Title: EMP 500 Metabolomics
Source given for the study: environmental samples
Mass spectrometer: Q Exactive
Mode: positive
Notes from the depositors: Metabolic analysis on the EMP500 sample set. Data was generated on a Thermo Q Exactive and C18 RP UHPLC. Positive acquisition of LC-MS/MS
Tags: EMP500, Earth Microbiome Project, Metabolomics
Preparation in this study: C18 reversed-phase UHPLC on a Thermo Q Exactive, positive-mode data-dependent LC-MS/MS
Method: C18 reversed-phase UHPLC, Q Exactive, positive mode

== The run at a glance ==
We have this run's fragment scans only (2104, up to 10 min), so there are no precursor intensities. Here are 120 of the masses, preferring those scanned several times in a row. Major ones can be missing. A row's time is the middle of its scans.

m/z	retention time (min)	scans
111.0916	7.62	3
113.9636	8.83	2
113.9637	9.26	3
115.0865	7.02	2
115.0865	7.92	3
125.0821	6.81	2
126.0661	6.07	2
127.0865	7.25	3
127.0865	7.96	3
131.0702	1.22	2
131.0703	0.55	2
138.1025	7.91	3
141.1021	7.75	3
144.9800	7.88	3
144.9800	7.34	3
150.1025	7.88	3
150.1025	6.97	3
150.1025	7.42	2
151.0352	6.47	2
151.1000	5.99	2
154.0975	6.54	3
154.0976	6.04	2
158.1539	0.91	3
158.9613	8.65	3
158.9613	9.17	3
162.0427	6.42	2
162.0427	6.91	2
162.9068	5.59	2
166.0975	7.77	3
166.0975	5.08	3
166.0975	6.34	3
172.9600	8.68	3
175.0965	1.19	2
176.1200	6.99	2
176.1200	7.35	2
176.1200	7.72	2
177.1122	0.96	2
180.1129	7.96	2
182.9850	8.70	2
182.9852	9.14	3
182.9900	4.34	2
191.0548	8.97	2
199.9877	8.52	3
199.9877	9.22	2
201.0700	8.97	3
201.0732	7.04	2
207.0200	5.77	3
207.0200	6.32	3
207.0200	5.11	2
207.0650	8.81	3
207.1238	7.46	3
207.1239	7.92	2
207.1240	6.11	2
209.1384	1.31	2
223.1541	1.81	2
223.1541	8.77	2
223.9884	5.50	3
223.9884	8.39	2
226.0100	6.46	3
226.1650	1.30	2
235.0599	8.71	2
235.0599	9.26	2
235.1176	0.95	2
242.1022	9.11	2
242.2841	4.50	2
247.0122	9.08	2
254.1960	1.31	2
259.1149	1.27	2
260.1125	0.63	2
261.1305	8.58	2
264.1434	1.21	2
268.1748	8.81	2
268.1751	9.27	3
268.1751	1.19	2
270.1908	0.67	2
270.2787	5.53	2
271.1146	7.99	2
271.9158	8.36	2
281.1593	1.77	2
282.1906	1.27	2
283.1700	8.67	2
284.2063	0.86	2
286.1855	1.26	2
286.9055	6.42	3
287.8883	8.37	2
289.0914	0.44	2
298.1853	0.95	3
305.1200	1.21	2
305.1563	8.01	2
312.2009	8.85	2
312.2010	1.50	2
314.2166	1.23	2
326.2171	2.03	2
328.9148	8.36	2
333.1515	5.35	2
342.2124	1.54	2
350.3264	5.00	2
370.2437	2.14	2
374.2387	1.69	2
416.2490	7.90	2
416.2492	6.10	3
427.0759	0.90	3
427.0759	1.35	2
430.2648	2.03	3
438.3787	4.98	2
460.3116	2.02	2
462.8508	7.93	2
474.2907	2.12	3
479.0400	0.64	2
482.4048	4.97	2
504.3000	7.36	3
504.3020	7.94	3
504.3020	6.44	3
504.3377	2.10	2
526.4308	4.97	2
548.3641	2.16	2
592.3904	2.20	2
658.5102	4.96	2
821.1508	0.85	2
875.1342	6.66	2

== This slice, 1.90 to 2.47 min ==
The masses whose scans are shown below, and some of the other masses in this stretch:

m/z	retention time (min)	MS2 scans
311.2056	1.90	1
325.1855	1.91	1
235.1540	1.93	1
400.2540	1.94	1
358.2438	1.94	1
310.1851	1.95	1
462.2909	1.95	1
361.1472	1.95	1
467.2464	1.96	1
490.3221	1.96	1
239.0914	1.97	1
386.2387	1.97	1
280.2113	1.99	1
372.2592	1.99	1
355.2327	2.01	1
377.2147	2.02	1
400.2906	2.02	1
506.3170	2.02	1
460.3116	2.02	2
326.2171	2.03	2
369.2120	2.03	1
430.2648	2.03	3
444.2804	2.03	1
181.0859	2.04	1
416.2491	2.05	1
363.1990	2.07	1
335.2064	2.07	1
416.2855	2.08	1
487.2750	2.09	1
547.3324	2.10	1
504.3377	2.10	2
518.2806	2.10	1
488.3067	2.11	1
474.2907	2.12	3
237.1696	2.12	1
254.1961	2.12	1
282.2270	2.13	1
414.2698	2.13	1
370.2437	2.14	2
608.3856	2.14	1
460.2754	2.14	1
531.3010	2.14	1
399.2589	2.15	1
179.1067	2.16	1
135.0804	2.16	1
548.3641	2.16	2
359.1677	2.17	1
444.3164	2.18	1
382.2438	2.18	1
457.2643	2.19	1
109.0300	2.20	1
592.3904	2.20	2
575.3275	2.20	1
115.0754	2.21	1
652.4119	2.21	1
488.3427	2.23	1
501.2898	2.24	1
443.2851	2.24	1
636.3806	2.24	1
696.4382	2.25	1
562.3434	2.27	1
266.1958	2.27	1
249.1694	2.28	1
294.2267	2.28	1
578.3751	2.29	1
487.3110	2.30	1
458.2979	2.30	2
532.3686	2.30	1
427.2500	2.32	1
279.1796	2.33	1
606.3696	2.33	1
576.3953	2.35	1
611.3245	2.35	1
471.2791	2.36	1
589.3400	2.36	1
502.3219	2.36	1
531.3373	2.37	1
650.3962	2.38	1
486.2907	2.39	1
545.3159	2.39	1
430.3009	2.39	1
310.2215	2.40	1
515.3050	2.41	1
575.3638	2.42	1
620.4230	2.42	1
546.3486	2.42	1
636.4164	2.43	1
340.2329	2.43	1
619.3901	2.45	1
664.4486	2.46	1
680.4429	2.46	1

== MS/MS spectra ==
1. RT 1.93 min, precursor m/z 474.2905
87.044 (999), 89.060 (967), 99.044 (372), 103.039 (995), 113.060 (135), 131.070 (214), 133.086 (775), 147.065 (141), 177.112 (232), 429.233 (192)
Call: Likely formula C20H40O11 ([M+NH4]+, ion C20H44NO11+).
Ranked candidates for C20H40O11 [M+NH4]+:
- CCOC(=O)COCCOCCOCCOCCOCCOCCOCCOCCO (in silico): 0.19
- not listed: 0.81
Peak formulas, by exact mass:
- 87.044 C4H7O2+
- 89.060 C4H9O2+
- 99.044 C5H7O2+
- 103.039 C4H7O3+
- 113.060 C6H9O2+
- 131.070 C6H11O3+
- 147.065 C6H11O4+
- 177.112 C8H17O4+
- 429.233 C18H37O11+ (C2H7N lost)

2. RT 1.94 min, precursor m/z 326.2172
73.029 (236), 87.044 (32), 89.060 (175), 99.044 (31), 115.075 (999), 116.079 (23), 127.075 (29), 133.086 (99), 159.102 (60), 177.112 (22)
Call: Likely formula C14H28O7 ([M+NH4]+, ion C14H32NO7+).
Ranked candidates for C14H28O7 [M+NH4]+:
- CC(=O)CCOCCOCCOCCOCCOCCO: 0.41
- C=COCCOCCOCCOCCOCCOCCO: 0.26
- CCCC(=O)OCCOCCOCCOCCOCCO: 0.03
- not listed: 0.30
Peak formulas, by exact mass:
- 73.029 C3H5O2+
- 89.060 C4H9O2+
- 115.075 C6H11O2+
- 159.102 C8H15O3+

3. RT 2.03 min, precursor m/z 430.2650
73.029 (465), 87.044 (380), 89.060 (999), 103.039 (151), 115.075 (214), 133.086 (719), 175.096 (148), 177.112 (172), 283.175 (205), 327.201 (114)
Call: Likely formula C18H36O10 ([M+NH4]+, ion C18H40NO10+). Likely class: Organooxygen compounds.
Ranked candidates for C18H36O10 [M+NH4]+:
- COC(=O)CCOCCOCCOCCOCCOCCOCCOCCO: 0.10
- O=C(O)CCCOCCOCCOCCOCCOCCOCCOCCO (in silico): 0.06
- CC(=O)C(O)COCCOCCOCCOCCOCCOCCOCCO (in silico): 0.03
- not listed: 0.81
Peak formulas, by exact mass:
- 73.029 C3H5O2+
- 87.044 C4H7O2+
- 89.060 C4H9O2+
- 103.039 C4H7O3+
- 115.075 C6H11O2+
- 175.096 C8H15O4+
- 177.112 C8H17O4+
- 283.175 C12H27O7+
- 327.201 C14H31O8+

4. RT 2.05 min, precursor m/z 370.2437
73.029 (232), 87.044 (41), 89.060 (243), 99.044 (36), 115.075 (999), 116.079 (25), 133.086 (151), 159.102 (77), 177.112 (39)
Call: Likely formula C16H32O8 ([M+NH4]+, ion C16H36NO8+).
Peak formulas, by exact mass:
- 73.029 C3H5O2+
- 87.044 C4H7O2+
- 89.060 C4H9O2+
- 115.075 C6H11O2+
- 159.102 C8H15O3+

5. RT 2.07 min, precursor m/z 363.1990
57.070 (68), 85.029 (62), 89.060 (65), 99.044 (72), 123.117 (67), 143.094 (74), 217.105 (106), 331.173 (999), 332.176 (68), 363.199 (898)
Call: Ion formula probably C15H32NaO8+. Another ion of the same compound would help confirm this.
Peak formulas, by exact mass:
- 57.070 C4H9+
- 85.029 C4H5O2+
- 89.060 C4H9O2+
- 99.044 C5H7O2+
- 123.117 C9H15+
- 217.105 C8H18NaO5+
- 331.173 C14H28NaO7+ (CH4O lost)
- 363.199 precursor

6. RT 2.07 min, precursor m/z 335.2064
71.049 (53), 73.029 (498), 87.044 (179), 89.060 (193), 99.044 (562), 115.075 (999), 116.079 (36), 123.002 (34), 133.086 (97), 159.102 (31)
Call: Comes out with scan 4, and the two masses fit one molecule, C16H32O8, as [M+NH4]+ there and [M+H-H2O]+ here. So this ion is probably C16H31O7+.
Peak formulas, by exact mass:
- 71.049 C4H7O+
- 73.029 C3H5O2+
- 87.044 C4H7O2+
- 89.060 C4H9O2+
- 99.044 C5H7O2+
- 115.075 C6H11O2+

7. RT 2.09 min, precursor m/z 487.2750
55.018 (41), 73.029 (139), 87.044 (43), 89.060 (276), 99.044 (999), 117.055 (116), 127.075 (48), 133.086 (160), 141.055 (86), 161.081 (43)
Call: Ion formula probably C21H43O12+. Another ion of the same compound would help confirm this.
Peak formulas, by exact mass:
- 55.018 C3H3O+
- 73.029 C3H5O2+
- 87.044 C4H7O2+
- 89.060 C4H9O2+
- 99.044 C5H7O2+
- 117.055 C5H9O3+
- 127.075 C7H11O2+
- 141.055 C7H9O3+
- 161.081 C7H13O4+

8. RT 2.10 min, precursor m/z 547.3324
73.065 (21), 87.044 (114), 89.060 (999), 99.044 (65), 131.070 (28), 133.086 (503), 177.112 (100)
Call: Likely dodecaethylene glycol, OCCOCCOCCOCCOCCOCCOCCOCCOCCOCCOCCOCCO (C24H50O13, [M+H]+). Likely class: Organooxygen compounds.
Ranked candidates for C24H50O13 [M+H]+:
- dodecaethylene glycol, OCCOCCOCCOCCOCCOCCOCCOCCOCCOCCOCCOCCO: 0.84
- not listed: 0.16
Peak formulas, by exact mass:
- 87.044 C4H7O2+
- 89.060 C4H9O2+
- 99.044 C5H7O2+
- 177.112 C8H17O4+

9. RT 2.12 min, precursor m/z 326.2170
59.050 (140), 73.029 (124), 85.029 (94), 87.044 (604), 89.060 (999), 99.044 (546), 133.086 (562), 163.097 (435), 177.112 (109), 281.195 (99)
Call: Ion formula probably C14H32NO7+.
Peak formulas, by exact mass:
- 59.050 C3H7O+
- 73.029 C3H5O2+
- 85.029 C4H5O2+
- 87.044 C4H7O2+
- 89.060 C4H9O2+
- 99.044 C5H7O2+
- 163.097 C7H15O4+
- 177.112 C8H17O4+
- 281.195 C13H29O6+ (CH3NO lost)

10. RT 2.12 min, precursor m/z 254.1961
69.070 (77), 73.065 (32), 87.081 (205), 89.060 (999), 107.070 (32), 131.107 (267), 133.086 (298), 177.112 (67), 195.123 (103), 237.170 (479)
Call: Likely 2-[2-[2-(2-propoxyethoxy)ethoxy]ethoxy]ethanol, CCCOCCOCCOCCOCCO (C11H24O5, [M+NH4]+). Likely class: Organooxygen compounds.
Ranked candidates for C11H24O5 [M+NH4]+:
- 2-[2-[2-(2-propoxyethoxy)ethoxy]ethoxy]ethanol, CCCOCCOCCOCCOCCO: 0.74
- not listed: 0.26
Peak formulas, by exact mass:
- 69.070 C5H9+
- 87.081 C5H11O+
- 89.060 C4H9O2+
- 131.107 C7H15O2+
- 177.112 C8H17O4+
- 195.123 C8H19O5+ (C3H9N lost)
- 237.170 C11H25O5+ (NH3 lost)

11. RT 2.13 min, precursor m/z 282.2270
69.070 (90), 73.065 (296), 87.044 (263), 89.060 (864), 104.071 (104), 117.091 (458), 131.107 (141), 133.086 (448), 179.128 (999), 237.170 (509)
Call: Likely formula C13H28O5 ([M+NH4]+, ion C13H32NO5+). A better scan would help confirm this.
Peak formulas, by exact mass:
- 69.070 C5H9+
- 73.065 C4H9O+
- 87.044 C4H7O2+
- 89.060 C4H9O2+
- 117.091 C6H13O2+
- 131.107 C7H15O2+
- 179.128 C8H19O4+
- 237.170 C11H25O5+ (C2H7N lost)

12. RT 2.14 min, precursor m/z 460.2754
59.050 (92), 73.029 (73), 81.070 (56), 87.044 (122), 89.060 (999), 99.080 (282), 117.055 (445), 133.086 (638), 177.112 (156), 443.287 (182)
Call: [M+NH4]+ of C19H38O11; best candidate, uncertain: COC(=O)COCCOCCOCCOCCOCCOCCOCCOCCO. Likely class: Carboxylic acids and derivatives.
Ranked candidates for C19H38O11 [M+NH4]+:
- COC(=O)COCCOCCOCCOCCOCCOCCOCCOCCO: 0.69
- O=C(O)CCOCCOCCOCCOCCOCCOCCOCCOCCO: 0.05
- not listed: 0.26
Peak formulas, by exact mass:
- 59.050 C3H7O+
- 73.029 C3H5O2+
- 81.070 C6H9+
- 87.044 C4H7O2+
- 89.060 C4H9O2+
- 99.080 C6H11O+
- 117.055 C5H9O3+
- 177.112 C8H17O4+

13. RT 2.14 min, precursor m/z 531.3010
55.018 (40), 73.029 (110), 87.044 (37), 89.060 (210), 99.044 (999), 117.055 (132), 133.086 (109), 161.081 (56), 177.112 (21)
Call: Ion formula probably C23H47O13+.
Peak formulas, by exact mass:
- 55.018 C3H3O+
- 73.029 C3H5O2+
- 89.060 C4H9O2+
- 99.044 C5H7O2+
- 117.055 C5H9O3+
- 161.081 C7H13O4+

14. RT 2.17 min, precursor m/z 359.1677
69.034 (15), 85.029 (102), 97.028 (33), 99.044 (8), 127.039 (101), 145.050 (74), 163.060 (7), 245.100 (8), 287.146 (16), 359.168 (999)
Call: Candidate ion formulas, none certain: C15H28NaO8+, score 0.58. If right, neutral C15H28O8, [M+Na]+. Under C15H28NaO8+: fragment formulas: 287.146 C12H24NaO6+, 245.100 C9H18NaO6+, 163.060 C6H11O5+, 145.050 C6H9O4+, 127.039 C6H7O3+, 99.044 C5H7O2+, 97.028 C5H5O2+, 85.029 C4H5O2+, 69.034 C4H5O+.

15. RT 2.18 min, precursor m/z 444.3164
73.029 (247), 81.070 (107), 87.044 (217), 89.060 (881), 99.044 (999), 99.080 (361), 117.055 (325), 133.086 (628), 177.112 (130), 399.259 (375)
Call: Likely formula C20H42O9 ([M+NH4]+, ion C20H46NO9+). Likely class: Organooxygen compounds.
Peak formulas, by exact mass:
- 73.029 C3H5O2+
- 81.070 C6H9+
- 87.044 C4H7O2+
- 89.060 C4H9O2+
- 99.044 C5H7O2+
- 99.080 C6H11O+
- 117.055 C5H9O3+
- 177.112 C8H17O4+
- 399.259 C18H39O9+ (C2H7N lost)

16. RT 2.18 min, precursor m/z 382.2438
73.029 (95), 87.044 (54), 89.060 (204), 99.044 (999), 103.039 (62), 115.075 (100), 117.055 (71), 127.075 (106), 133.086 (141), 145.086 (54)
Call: Ion formula probably C17H36NO8+.
Peak formulas, by exact mass:
- 73.029 C3H5O2+
- 87.044 C4H7O2+
- 89.060 C4H9O2+
- 99.044 C5H7O2+
- 103.039 C4H7O3+
- 115.075 C6H11O2+
- 117.055 C5H9O3+
- 127.075 C7H11O2+
- 145.086 C7H13O3+

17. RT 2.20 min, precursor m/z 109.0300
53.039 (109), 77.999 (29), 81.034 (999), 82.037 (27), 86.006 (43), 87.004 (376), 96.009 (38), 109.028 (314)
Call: Likely formula C6H4O2 ([M+H]+, ion C6H5O2+).
Ranked candidates for C6H4O2 [M+H]+:
- 1,4-benzoquinone, O=C1C=CC(=O)C=C1: 0.30
- 1,2-Benzoquinone, O=C1C=CC=CC1=O: 0.07
- 7-oxabicyclo[2.2.1]hepta-3,5-dien-2-one, O=C1C=C2C=CC1O2: 0.04
- not listed: 0.59
Peak formulas, by exact mass:
- 53.039 C4H5+ (C2O2 lost)
- 81.034 C5H5O+ (CO lost)
- 109.028 precursor

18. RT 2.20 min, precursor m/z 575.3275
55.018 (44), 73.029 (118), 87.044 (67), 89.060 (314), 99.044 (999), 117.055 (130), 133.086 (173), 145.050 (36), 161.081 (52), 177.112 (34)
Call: Ion formula probably C25H51O14+. Another ion of the same compound would help confirm this.
Peak formulas, by exact mass:
- 55.018 C3H3O+
- 73.029 C3H5O2+
- 87.044 C4H7O2+
- 89.060 C4H9O2+
- 99.044 C5H7O2+
- 117.055 C5H9O3+
- 161.081 C7H13O4+

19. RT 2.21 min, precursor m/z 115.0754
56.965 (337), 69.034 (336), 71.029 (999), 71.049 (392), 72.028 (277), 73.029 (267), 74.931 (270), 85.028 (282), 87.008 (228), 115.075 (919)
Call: Composition C6H11O2+; not identified further. Possibly formed in the source.

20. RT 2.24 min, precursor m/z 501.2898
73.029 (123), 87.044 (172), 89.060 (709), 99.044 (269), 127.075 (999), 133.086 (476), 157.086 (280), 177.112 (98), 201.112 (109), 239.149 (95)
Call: Likely formula C22H44O12 ([M+H]+, ion C22H45O12+).
Peak formulas, by exact mass:
- 73.029 C3H5O2+
- 87.044 C4H7O2+
- 89.060 C4H9O2+
- 99.044 C5H7O2+
- 127.075 C7H11O2+
- 157.086 C8H13O3+
- 177.112 C8H17O4+
- 201.112 C10H17O4+
- 239.149 C10H23O6+

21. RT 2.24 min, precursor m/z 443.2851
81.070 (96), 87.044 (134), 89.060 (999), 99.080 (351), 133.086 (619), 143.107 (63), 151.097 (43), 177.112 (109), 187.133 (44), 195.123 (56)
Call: Likely formula C20H42O10 ([M+H]+, ion C20H43O10+). Likely class: Organooxygen compounds.
Ranked candidates for C20H42O10 [M+H]+:
- CCC(CO)(COCCOCCOCCO)COCCOCCOCCOCCO (in silico): 0.08
- CCC(COCCOCCO)(COCCOCCO)COCCOCCOCCO: 0.07
- CCC(O)COCCOCCOCCOCCOCCOCCOCCOCCO: 0.04
- OCCOCCOCCOCCOCCCCC(O)COCCOCCOCCO (in silico): 0.03
- not listed: 0.78
Peak formulas, by exact mass:
- 81.070 C6H9+
- 87.044 C4H7O2+
- 89.060 C4H9O2+
- 99.080 C6H11O+
- 143.107 C8H15O2+
- 151.097 C6H15O4+
- 177.112 C8H17O4+
- 187.133 C10H19O3+
- 195.123 C8H19O5+

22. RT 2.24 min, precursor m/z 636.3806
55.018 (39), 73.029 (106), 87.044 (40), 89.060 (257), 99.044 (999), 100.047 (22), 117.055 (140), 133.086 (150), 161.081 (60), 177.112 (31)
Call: Likely formula C27H54O15 ([M+NH4]+, ion C27H58NO15+). Likely class: Carboxylic acids and derivatives.
Peak formulas, by exact mass:
- 73.029 C3H5O2+
- 87.044 C4H7O2+
- 89.060 C4H9O2+
- 99.044 C5H7O2+
- 117.055 C5H9O3+
- 161.081 C7H13O4+

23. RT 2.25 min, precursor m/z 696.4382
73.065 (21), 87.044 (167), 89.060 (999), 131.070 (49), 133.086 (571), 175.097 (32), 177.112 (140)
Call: Likely HO-PEG15-OH, OCCOCCOCCOCCOCCOCCOCCOCCOCCOCCOCCOCCOCCOCCOCCO (C30H62O16, [M+NH4]+). Likely class: Organooxygen compounds.
Ranked candidates for C30H62O16 [M+NH4]+:
- HO-PEG15-OH, OCCOCCOCCOCCOCCOCCOCCOCCOCCOCCOCCOCCOCCOCCOCCO: 0.89
- not listed: 0.11
Peak formulas, by exact mass:
- 87.044 C4H7O2+
- 89.060 C4H9O2+
- 131.070 C6H11O3+
- 177.112 C8H17O4+

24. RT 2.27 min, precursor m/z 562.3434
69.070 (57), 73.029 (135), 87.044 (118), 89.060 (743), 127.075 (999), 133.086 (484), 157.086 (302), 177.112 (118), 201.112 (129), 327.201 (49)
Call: Likely formula C24H48O13 ([M+NH4]+, ion C24H52NO13+).
Peak formulas, by exact mass:
- 69.070 C5H9+
- 73.029 C3H5O2+
- 87.044 C4H7O2+
- 89.060 C4H9O2+
- 127.075 C7H11O2+
- 157.086 C8H13O3+
- 177.112 C8H17O4+
- 201.112 C10H17O4+
- 327.201 C14H31O8+

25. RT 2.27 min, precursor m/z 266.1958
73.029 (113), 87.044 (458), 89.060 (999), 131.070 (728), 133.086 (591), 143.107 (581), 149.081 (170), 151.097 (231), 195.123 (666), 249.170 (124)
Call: Likely formula C12H24O5 ([M+NH4]+, ion C12H28NO5+). Likely class: Organooxygen compounds.
Ranked candidates for C12H24O5 [M+NH4]+:
- C=C(C)COCCOCCOCCOCCO: 0.36
- 2-[2-[2-(2-but-1-enoxyethoxy)ethoxy]ethoxy]ethanol, CCC=COCCOCCOCCOCCO: 0.04
- not listed: 0.60
Peak formulas, by exact mass:
- 73.029 C3H5O2+
- 87.044 C4H7O2+
- 89.060 C4H9O2+
- 131.070 C6H11O3+
- 143.107 C8H15O2+
- 149.081 C6H13O4+
- 151.097 C6H15O4+
- 195.123 C8H19O5+ (C4H9N lost)
- 249.170 C12H25O5+ (NH3 lost)

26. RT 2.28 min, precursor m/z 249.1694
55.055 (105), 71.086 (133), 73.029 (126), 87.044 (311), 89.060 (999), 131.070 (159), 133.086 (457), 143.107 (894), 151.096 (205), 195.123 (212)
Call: Elutes with scan 25, and the two masses fit one molecule, C12H24O5, as [M+NH4]+ there and [M+H]+ here. So this ion is probably C12H25O5+.
Peak formulas, by exact mass:
- 55.055 C4H7+
- 71.086 C5H11+
- 73.029 C3H5O2+
- 87.044 C4H7O2+
- 89.060 C4H9O2+
- 131.070 C6H11O3+
- 143.107 C8H15O2+
- 151.096 C6H15O4+ (C6H10O lost)
- 195.123 C8H19O5+ (C4H6 lost)

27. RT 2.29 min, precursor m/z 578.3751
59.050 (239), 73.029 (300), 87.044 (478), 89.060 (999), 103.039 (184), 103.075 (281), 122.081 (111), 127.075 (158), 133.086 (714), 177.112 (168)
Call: Likely formula C25H52O13 ([M+NH4]+, ion C25H56NO13+). Likely class: Organooxygen compounds.
Ranked candidates for C25H52O13 [M+NH4]+:
- COCCOCCOCCOCCOCCOCCOCCOCCOCCOCCOCCOCCO: 0.49
- CC(O)COCCOCCOCCOCCOCCOCCOCCOCCOCCOCCOCCO: 0.03
- not listed: 0.48
Peak formulas, by exact mass:
- 59.050 C3H7O+
- 73.029 C3H5O2+
- 87.044 C4H7O2+
- 89.060 C4H9O2+
- 103.039 C4H7O3+
- 103.075 C5H11O2+
- 127.075 C7H11O2+
- 177.112 C8H17O4+

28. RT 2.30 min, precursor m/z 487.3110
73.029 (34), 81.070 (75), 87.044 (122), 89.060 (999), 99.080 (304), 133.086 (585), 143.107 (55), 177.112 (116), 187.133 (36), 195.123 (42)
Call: Composition C22H47O11+; not identified further. Likely class: Organooxygen compounds.
Peak formulas, by exact mass:
- 81.070 C6H9+
- 87.044 C4H7O2+
- 89.060 C4H9O2+
- 99.080 C6H11O+
- 143.107 C8H15O2+
- 177.112 C8H17O4+
- 195.123 C8H19O5+

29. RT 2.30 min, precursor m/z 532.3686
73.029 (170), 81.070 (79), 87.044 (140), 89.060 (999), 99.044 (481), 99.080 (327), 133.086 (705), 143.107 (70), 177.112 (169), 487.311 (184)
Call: Likely formula C24H50O11 ([M+NH4]+, ion C24H54NO11+). Likely class: Organooxygen compounds.
Ranked candidates for C24H50O11 [M+NH4]+:
- CCCCOCCOCCOCCOCCOCCOCCOCCOCCOCCOCCO: 0.10
- CC(C)CC(O)COCCOCCOCCOCCOCCOCCOCCOCCOCCO: 0.04
- not listed: 0.86
Peak formulas, by exact mass:
- 73.029 C3H5O2+
- 81.070 C6H9+
- 87.044 C4H7O2+
- 89.060 C4H9O2+
- 99.044 C5H7O2+
- 99.080 C6H11O+
- 143.107 C8H15O2+
- 177.112 C8H17O4+
- 487.311 C22H47O11+ (C2H7N lost)

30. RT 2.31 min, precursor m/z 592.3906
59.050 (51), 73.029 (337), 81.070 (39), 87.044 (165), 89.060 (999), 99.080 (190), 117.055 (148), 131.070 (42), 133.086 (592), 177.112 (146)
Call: Likely formula C26H54O13 ([M+NH4]+, ion C26H58NO13+). Likely class: Organooxygen compounds.
Peak formulas, by exact mass:
- 59.050 C3H7O+
- 73.029 C3H5O2+
- 87.044 C4H7O2+
- 89.060 C4H9O2+
- 99.080 C6H11O+
- 117.055 C5H9O3+
- 131.070 C6H11O3+
- 177.112 C8H17O4+

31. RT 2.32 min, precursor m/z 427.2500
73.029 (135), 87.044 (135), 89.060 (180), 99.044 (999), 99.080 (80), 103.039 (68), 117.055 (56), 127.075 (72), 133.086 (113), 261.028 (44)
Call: Small ions: 127.075 C7H11O2+, 117.055 C5H9O3+, 103.039 C4H7O3+, 99.080 C6H11O+, 99.044 C5H7O2+, 89.060 C4H9O2+, 87.044 C4H7O2+, 73.029 C3H5O2+. Candidate ion formulas, none certain: C23H39O5S+, score 0.42.

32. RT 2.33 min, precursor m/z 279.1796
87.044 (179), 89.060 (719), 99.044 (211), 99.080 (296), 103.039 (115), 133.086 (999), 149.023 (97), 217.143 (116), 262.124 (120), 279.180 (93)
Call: Ion formula probably C13H27O6+.
Ranked candidates for C13H26O6 [M+H]+:
- CCC1(COCCOCCOCCO)COCOC1: 0.06
- C=CCOCCOCCOCCOCCOCCO: 0.04
- not listed: 0.90
Peak formulas, by exact mass:
- 87.044 C4H7O2+
- 89.060 C4H9O2+
- 99.044 C5H7O2+
- 99.080 C6H11O+
- 103.039 C4H7O3+
- 217.143 C11H21O4+ (C2H6O2 lost)
- 279.180 precursor

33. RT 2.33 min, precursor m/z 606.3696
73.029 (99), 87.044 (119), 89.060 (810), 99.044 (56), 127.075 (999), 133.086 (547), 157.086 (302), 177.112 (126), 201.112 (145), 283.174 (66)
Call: Likely formula C26H52O14 ([M+NH4]+, ion C26H56NO14+).
Peak formulas, by exact mass:
- 73.029 C3H5O2+
- 87.044 C4H7O2+
- 89.060 C4H9O2+
- 99.044 C5H7O2+
- 127.075 C7H11O2+
- 157.086 C8H13O3+
- 177.112 C8H17O4+
- 201.112 C10H17O4+
- 283.174 C12H27O7+

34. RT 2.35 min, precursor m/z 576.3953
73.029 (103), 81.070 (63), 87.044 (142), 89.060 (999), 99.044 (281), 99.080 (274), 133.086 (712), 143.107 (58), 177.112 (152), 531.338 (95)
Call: Ion formula probably C26H58NO12+.
Ranked candidates for C26H54O12 [M+NH4]+:
- CCCCOCCOCCOCCOCCOCCOCCOCCOCCOCCOCCOCCO: 0.22
- not listed: 0.78
Peak formulas, by exact mass:
- 73.029 C3H5O2+
- 81.070 C6H9+
- 87.044 C4H7O2+
- 89.060 C4H9O2+
- 99.044 C5H7O2+
- 99.080 C6H11O+
- 143.107 C8H15O2+
- 177.112 C8H17O4+
- 531.338 C24H51O12+ (C2H7N lost)

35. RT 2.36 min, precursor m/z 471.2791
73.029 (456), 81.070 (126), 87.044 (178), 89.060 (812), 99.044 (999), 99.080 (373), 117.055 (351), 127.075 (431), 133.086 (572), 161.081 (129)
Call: Likely formula C21H42O11 ([M+H]+, ion C21H43O11+).
Peak formulas, by exact mass:
- 73.029 C3H5O2+
- 81.070 C6H9+
- 87.044 C4H7O2+
- 89.060 C4H9O2+
- 99.044 C5H7O2+
- 99.080 C6H11O+
- 117.055 C5H9O3+
- 127.075 C7H11O2+
- 161.081 C7H13O4+

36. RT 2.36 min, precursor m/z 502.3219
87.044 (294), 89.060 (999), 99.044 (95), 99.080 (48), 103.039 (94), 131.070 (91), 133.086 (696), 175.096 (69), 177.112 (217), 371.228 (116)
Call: Composition C22H48NO11+; not identified further.
Ranked candidates:
- NCCOCCOCCOCCOCCOCCOCCOCCOCCOCCOCCO as [M+H]+: 0.14
- C=COCCOCCOCCOCCOCCOCCOCCOCCOCCOCCO as [M+NH4]+: 0.14
- 1,4,7,10,13,16,19,22,25,28,31-undecaoxacyclotritriacontane, C1COCCOCCOCCOCCOCCOCCOCCOCCOCCOCCO1 as [M+NH4]+: 0.06
- CC(C)(C)OC(=O)COCCOCCOCCOCCOCCOCCOCCOCCO as [M+NH4]+: 0.03
- not listed: 0.63
Peak formulas, by exact mass:
- 87.044 C4H7O2+
- 89.060 C4H9O2+
- 99.044 C5H7O2+
- 99.080 C6H11O+
- 103.039 C4H7O3+
- 131.070 C6H11O3+
- 175.096 C8H15O4+
- 177.112 C8H17O4+
- 371.228 C16H35O9+

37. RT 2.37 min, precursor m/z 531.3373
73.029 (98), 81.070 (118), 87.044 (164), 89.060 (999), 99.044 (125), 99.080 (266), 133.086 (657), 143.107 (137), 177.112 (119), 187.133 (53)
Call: Composition C24H51O12+; not identified further. Likely class: Organooxygen compounds.
Peak formulas, by exact mass:
- 73.029 C3H5O2+
- 81.070 C6H9+
- 87.044 C4H7O2+
- 89.060 C4H9O2+
- 99.044 C5H7O2+
- 99.080 C6H11O+
- 143.107 C8H15O2+
- 177.112 C8H17O4+
- 187.133 C10H19O3+

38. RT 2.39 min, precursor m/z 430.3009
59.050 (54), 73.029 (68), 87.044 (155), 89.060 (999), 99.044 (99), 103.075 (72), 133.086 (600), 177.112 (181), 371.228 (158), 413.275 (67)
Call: Likely formula C19H40O9 ([M+NH4]+, ion C19H44NO9+). Likely class: Organooxygen compounds.
Ranked candidates for C19H40O9 [M+NH4]+:
- CC(CO)OCC(C)OCC(C)OCCOCCOCCOCCOCCO (in silico): 0.15
- CCCOCCOCCOCCOCCOCCOCCOCCOCCO: 0.07
- CC(C)OCCOCCOCCOCCOCCOCCOCCOCCO: 0.04
- CC(O)COC(C)COC(C)COCCOCCOCCOCCOCCO (in silico): 0.03
- not listed: 0.71
Peak formulas, by exact mass:
- 59.050 C3H7O+
- 73.029 C3H5O2+
- 87.044 C4H7O2+
- 89.060 C4H9O2+
- 99.044 C5H7O2+
- 103.075 C5H11O2+
- 177.112 C8H17O4+
- 371.228 C16H35O9+ (C3H9N lost)
- 413.275 C19H41O9+ (NH3 lost)

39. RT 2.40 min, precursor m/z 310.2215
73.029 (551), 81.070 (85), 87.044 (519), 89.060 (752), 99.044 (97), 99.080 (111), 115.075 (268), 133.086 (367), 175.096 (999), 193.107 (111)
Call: Small ions: 99.080 C6H11O+, 99.044 C5H7O2+, 89.060 C4H9O2+, 87.044 C4H7O2+, 81.070 C6H9+, 73.029 C3H5O2+. Candidate ion formulas, none certain: C14H32NO6+, score 0.31.

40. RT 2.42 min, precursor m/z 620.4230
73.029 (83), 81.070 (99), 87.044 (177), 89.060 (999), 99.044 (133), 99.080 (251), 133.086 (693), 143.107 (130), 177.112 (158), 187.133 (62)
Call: Likely formula C28H58O13 ([M+NH4]+, ion C28H62NO13+). Likely class: Organooxygen compounds.
Ranked candidates for C28H58O13 [M+NH4]+:
- CCCCOCCOCCOCCOCCOCCOCCOCCOCCOCCOCCOCCOCCO: 0.10
- OCCOCCOCCOCCOCCOCCCCOCCCCOCCOCCOCCOCCOCCO: 0.04
- not listed: 0.86
Peak formulas, by exact mass:
- 73.029 C3H5O2+
- 81.070 C6H9+
- 87.044 C4H7O2+
- 89.060 C4H9O2+
- 99.044 C5H7O2+
- 99.080 C6H11O+
- 143.107 C8H15O2+
- 177.112 C8H17O4+
- 187.133 C10H19O3+

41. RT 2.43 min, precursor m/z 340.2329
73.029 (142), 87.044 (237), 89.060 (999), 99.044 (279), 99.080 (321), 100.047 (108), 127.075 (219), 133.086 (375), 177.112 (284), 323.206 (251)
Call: Likely formula C15H30O7 ([M+NH4]+, ion C15H34NO7+). Likely class: Organooxygen compounds.
Peak formulas, by exact mass:
- 73.029 C3H5O2+
- 87.044 C4H7O2+
- 89.060 C4H9O2+
- 99.044 C5H7O2+
- 99.080 C6H11O+
- 127.075 C7H11O2+
- 177.112 C8H17O4+
- 323.206 C15H31O7+ (NH3 lost)

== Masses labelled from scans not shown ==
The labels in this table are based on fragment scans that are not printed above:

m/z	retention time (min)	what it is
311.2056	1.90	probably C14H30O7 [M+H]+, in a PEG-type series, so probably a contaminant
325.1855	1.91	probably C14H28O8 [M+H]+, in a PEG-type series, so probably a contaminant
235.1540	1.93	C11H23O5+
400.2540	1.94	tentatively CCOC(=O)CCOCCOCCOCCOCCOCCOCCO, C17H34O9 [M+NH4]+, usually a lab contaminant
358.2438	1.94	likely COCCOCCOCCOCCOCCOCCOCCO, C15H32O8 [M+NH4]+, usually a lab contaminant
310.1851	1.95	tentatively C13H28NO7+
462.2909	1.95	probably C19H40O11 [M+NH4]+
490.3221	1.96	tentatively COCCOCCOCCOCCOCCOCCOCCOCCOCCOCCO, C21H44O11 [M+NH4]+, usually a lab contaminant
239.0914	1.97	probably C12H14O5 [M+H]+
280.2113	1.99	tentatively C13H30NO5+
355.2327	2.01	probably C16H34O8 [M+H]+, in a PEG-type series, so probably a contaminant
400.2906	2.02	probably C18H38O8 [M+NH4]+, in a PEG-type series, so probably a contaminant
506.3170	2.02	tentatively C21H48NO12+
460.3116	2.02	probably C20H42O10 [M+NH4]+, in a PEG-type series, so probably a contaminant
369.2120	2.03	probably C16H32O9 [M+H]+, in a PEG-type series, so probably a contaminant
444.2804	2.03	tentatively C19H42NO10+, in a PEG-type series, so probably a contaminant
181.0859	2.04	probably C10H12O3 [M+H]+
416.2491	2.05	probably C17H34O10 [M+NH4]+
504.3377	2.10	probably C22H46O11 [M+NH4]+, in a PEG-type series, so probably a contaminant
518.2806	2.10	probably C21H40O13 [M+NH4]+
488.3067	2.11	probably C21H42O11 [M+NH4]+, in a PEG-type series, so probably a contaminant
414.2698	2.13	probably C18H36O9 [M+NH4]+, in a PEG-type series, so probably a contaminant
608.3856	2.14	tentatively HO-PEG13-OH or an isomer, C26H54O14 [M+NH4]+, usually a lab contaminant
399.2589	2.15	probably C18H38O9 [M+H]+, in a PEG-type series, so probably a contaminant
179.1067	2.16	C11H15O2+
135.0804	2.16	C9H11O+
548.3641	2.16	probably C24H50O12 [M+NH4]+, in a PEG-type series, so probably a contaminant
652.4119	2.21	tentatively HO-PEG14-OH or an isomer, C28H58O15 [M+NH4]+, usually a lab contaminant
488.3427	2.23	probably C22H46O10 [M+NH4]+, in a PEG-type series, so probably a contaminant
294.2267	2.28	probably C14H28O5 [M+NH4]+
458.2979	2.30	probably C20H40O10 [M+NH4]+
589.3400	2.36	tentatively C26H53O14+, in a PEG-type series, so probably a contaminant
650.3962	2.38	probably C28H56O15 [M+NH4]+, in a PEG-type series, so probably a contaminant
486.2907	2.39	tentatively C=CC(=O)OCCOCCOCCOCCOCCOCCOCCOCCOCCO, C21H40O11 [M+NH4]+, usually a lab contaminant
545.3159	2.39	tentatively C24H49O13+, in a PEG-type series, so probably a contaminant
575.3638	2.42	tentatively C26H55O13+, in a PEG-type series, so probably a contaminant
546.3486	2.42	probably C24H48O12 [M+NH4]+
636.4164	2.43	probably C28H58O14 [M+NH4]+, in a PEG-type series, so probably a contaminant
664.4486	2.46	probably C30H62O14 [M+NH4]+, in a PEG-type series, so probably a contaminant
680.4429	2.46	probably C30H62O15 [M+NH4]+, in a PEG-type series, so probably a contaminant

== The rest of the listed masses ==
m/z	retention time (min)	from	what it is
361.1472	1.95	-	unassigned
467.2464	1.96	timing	probably [M+Na]+ of the molecule that gives 462.2909 (C19H40O11)
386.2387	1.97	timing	probably [M+NH4]+ of the molecule that gives 369.2120 (C16H32O9), in a PEG-type series, so probably a contaminant
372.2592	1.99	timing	probably [M+NH4]+ of the molecule that gives 355.2327 (C16H34O8), in a PEG-type series, so probably a contaminant
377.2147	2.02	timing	probably [M+Na]+ of the molecule that gives 355.2327 (C16H34O8), in a PEG-type series, so probably a contaminant
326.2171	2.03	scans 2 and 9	probably C14H28O7 [M+NH4]+, in a PEG-type series, so probably a contaminant
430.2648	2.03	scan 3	probably C18H36O10 [M+NH4]+, in a PEG-type series, so probably a contaminant
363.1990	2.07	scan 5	tentatively C15H32NaO8+
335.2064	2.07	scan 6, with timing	probably [M+H-H2O]+ of the molecule that gives 370.2437 (C16H32O8), in a PEG-type series, so probably a contaminant
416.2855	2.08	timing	probably [M+NH4]+ of the molecule that gives 399.2589 (C18H38O9), in a PEG-type series, so probably a contaminant
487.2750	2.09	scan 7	tentatively C21H43O12+
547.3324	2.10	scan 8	likely dodecaethylene glycol, C24H50O13 [M+H]+, usually a lab contaminant
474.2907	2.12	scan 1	probably C20H40O11 [M+NH4]+, in a PEG-type series, so probably a contaminant
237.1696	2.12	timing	probably [M+H]+ of the molecule that gives 254.1961 (C11H24O5), usually a lab contaminant
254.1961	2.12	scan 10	likely 2-[2-[2-(2-propoxyethoxy)ethoxy]ethoxy]ethanol, C11H24O5 [M+NH4]+, usually a lab contaminant
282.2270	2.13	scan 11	probably C13H28O5 [M+NH4]+
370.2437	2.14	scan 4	probably C16H32O8 [M+NH4]+, in a PEG-type series, so probably a contaminant
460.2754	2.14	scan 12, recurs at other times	tentatively COC(=O)COCCOCCOCCOCCOCCOCCOCCOCCO, C19H38O11 [M+NH4]+, usually a lab contaminant (perhaps background, or a peak's tail)
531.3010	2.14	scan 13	tentatively C23H47O13+
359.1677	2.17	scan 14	unassigned
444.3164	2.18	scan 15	probably C20H42O9 [M+NH4]+, in a PEG-type series, so probably a contaminant
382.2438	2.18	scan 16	tentatively C17H36NO8+
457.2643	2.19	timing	probably [M+H]+ of the molecule that gives 474.2907 (C20H40O11), in a PEG-type series, so probably a contaminant
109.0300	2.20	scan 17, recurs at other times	probably C6H4O2 [M+H]+ (perhaps background, or a peak's tail)
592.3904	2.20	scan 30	probably C26H54O13 [M+NH4]+, in a PEG-type series, so probably a contaminant
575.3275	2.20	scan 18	tentatively C25H51O14+
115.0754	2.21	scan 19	probably C6H11O2+
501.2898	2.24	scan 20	probably C22H44O12 [M+H]+, in a PEG-type series, so probably a contaminant
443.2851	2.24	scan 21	probably C20H42O10 [M+H]+, in a PEG-type series, so probably a contaminant
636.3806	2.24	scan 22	probably C27H54O15 [M+NH4]+
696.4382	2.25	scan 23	likely HO-PEG15-OH, C30H62O16 [M+NH4]+, usually a lab contaminant
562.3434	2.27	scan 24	probably C24H48O13 [M+NH4]+, in a PEG-type series, so probably a contaminant
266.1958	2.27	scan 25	probably C12H24O5 [M+NH4]+
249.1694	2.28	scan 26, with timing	probably [M+H]+ of the molecule that gives 266.1958 (C12H24O5)
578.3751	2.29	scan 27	probably C25H52O13 [M+NH4]+
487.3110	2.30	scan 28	C22H47O11+, in a PEG-type series, so probably a contaminant
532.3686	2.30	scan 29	probably C24H50O11 [M+NH4]+, in a PEG-type series, so probably a contaminant
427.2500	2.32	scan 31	unassigned
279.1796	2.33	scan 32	tentatively C13H27O6+
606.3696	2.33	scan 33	probably C26H52O14 [M+NH4]+, in a PEG-type series, so probably a contaminant
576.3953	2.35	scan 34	tentatively C26H58NO12+, in a PEG-type series, so probably a contaminant
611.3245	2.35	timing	probably [M+Na]+ of the molecule that gives 606.3696 (C26H52O14), in a PEG-type series, so probably a contaminant
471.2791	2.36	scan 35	probably C21H42O11 [M+H]+, in a PEG-type series, so probably a contaminant
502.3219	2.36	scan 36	C22H48NO11+
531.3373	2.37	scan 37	C24H51O12+, in a PEG-type series, so probably a contaminant
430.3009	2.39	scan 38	probably C19H40O9 [M+NH4]+
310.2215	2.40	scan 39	unassigned
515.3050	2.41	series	probably a PEG-type polymer or detergent, in a series with steps of C2H4O
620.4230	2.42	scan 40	probably C28H58O13 [M+NH4]+, in a PEG-type series, so probably a contaminant
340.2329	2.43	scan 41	probably C15H30O7 [M+NH4]+
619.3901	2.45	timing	probably [M+H]+ of the molecule that gives 636.4164 (C28H58O14), in a PEG-type series, so probably a contaminant

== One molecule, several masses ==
- At 1.95 min, 2 masses probably come from one molecule, C19H40O11: 462.2909 [M+NH4]+ and 467.2464 [M+Na]+.
- At 2.01 min, 3 masses probably come from one molecule, C16H34O8, in a PEG-type series, so probably a contaminant: 355.2327 [M+H]+, 377.2147 [M+Na]+ and 372.2592 [M+NH4]+.
- At 2.03 min, 2 masses probably come from one molecule, C16H32O9, in a PEG-type series, so probably a contaminant: 369.2120 [M+H]+ and 386.2387 [M+NH4]+.
- At 2.12 min, 2 masses probably come from one molecule, C20H40O11, in a PEG-type series, so probably a contaminant: 474.2907 [M+NH4]+ and 457.2643 [M+H]+.
- At 2.12 min, 2 masses probably come from one molecule, likely 2-[2-[2-(2-propoxyethoxy)ethoxy]ethoxy]ethanol (C11H24O5), usually a lab contaminant: 254.1961 [M+NH4]+ and 237.1696 [M+H]+.
- At 2.14 min, 2 masses probably come from one molecule, C16H32O8, in a PEG-type series, so probably a contaminant: 370.2437 [M+NH4]+ and 335.2064 [M+H-H2O]+.
- At 2.15 min, 2 masses probably come from one molecule, C18H38O9, in a PEG-type series, so probably a contaminant: 399.2589 [M+H]+ and 416.2855 [M+NH4]+.
- At 2.27 min, 2 masses probably come from one molecule, C12H24O5: 266.1958 [M+NH4]+ and 249.1694 [M+H]+.
- At 2.33 min, 2 masses probably come from one molecule, C26H52O14, in a PEG-type series, so probably a contaminant: 606.3696 [M+NH4]+ and 611.3245 [M+Na]+.
- At 2.43 min, 2 masses probably come from one molecule, C28H58O14, in a PEG-type series, so probably a contaminant: 636.4164 [M+NH4]+ and 619.3901 [M+H]+.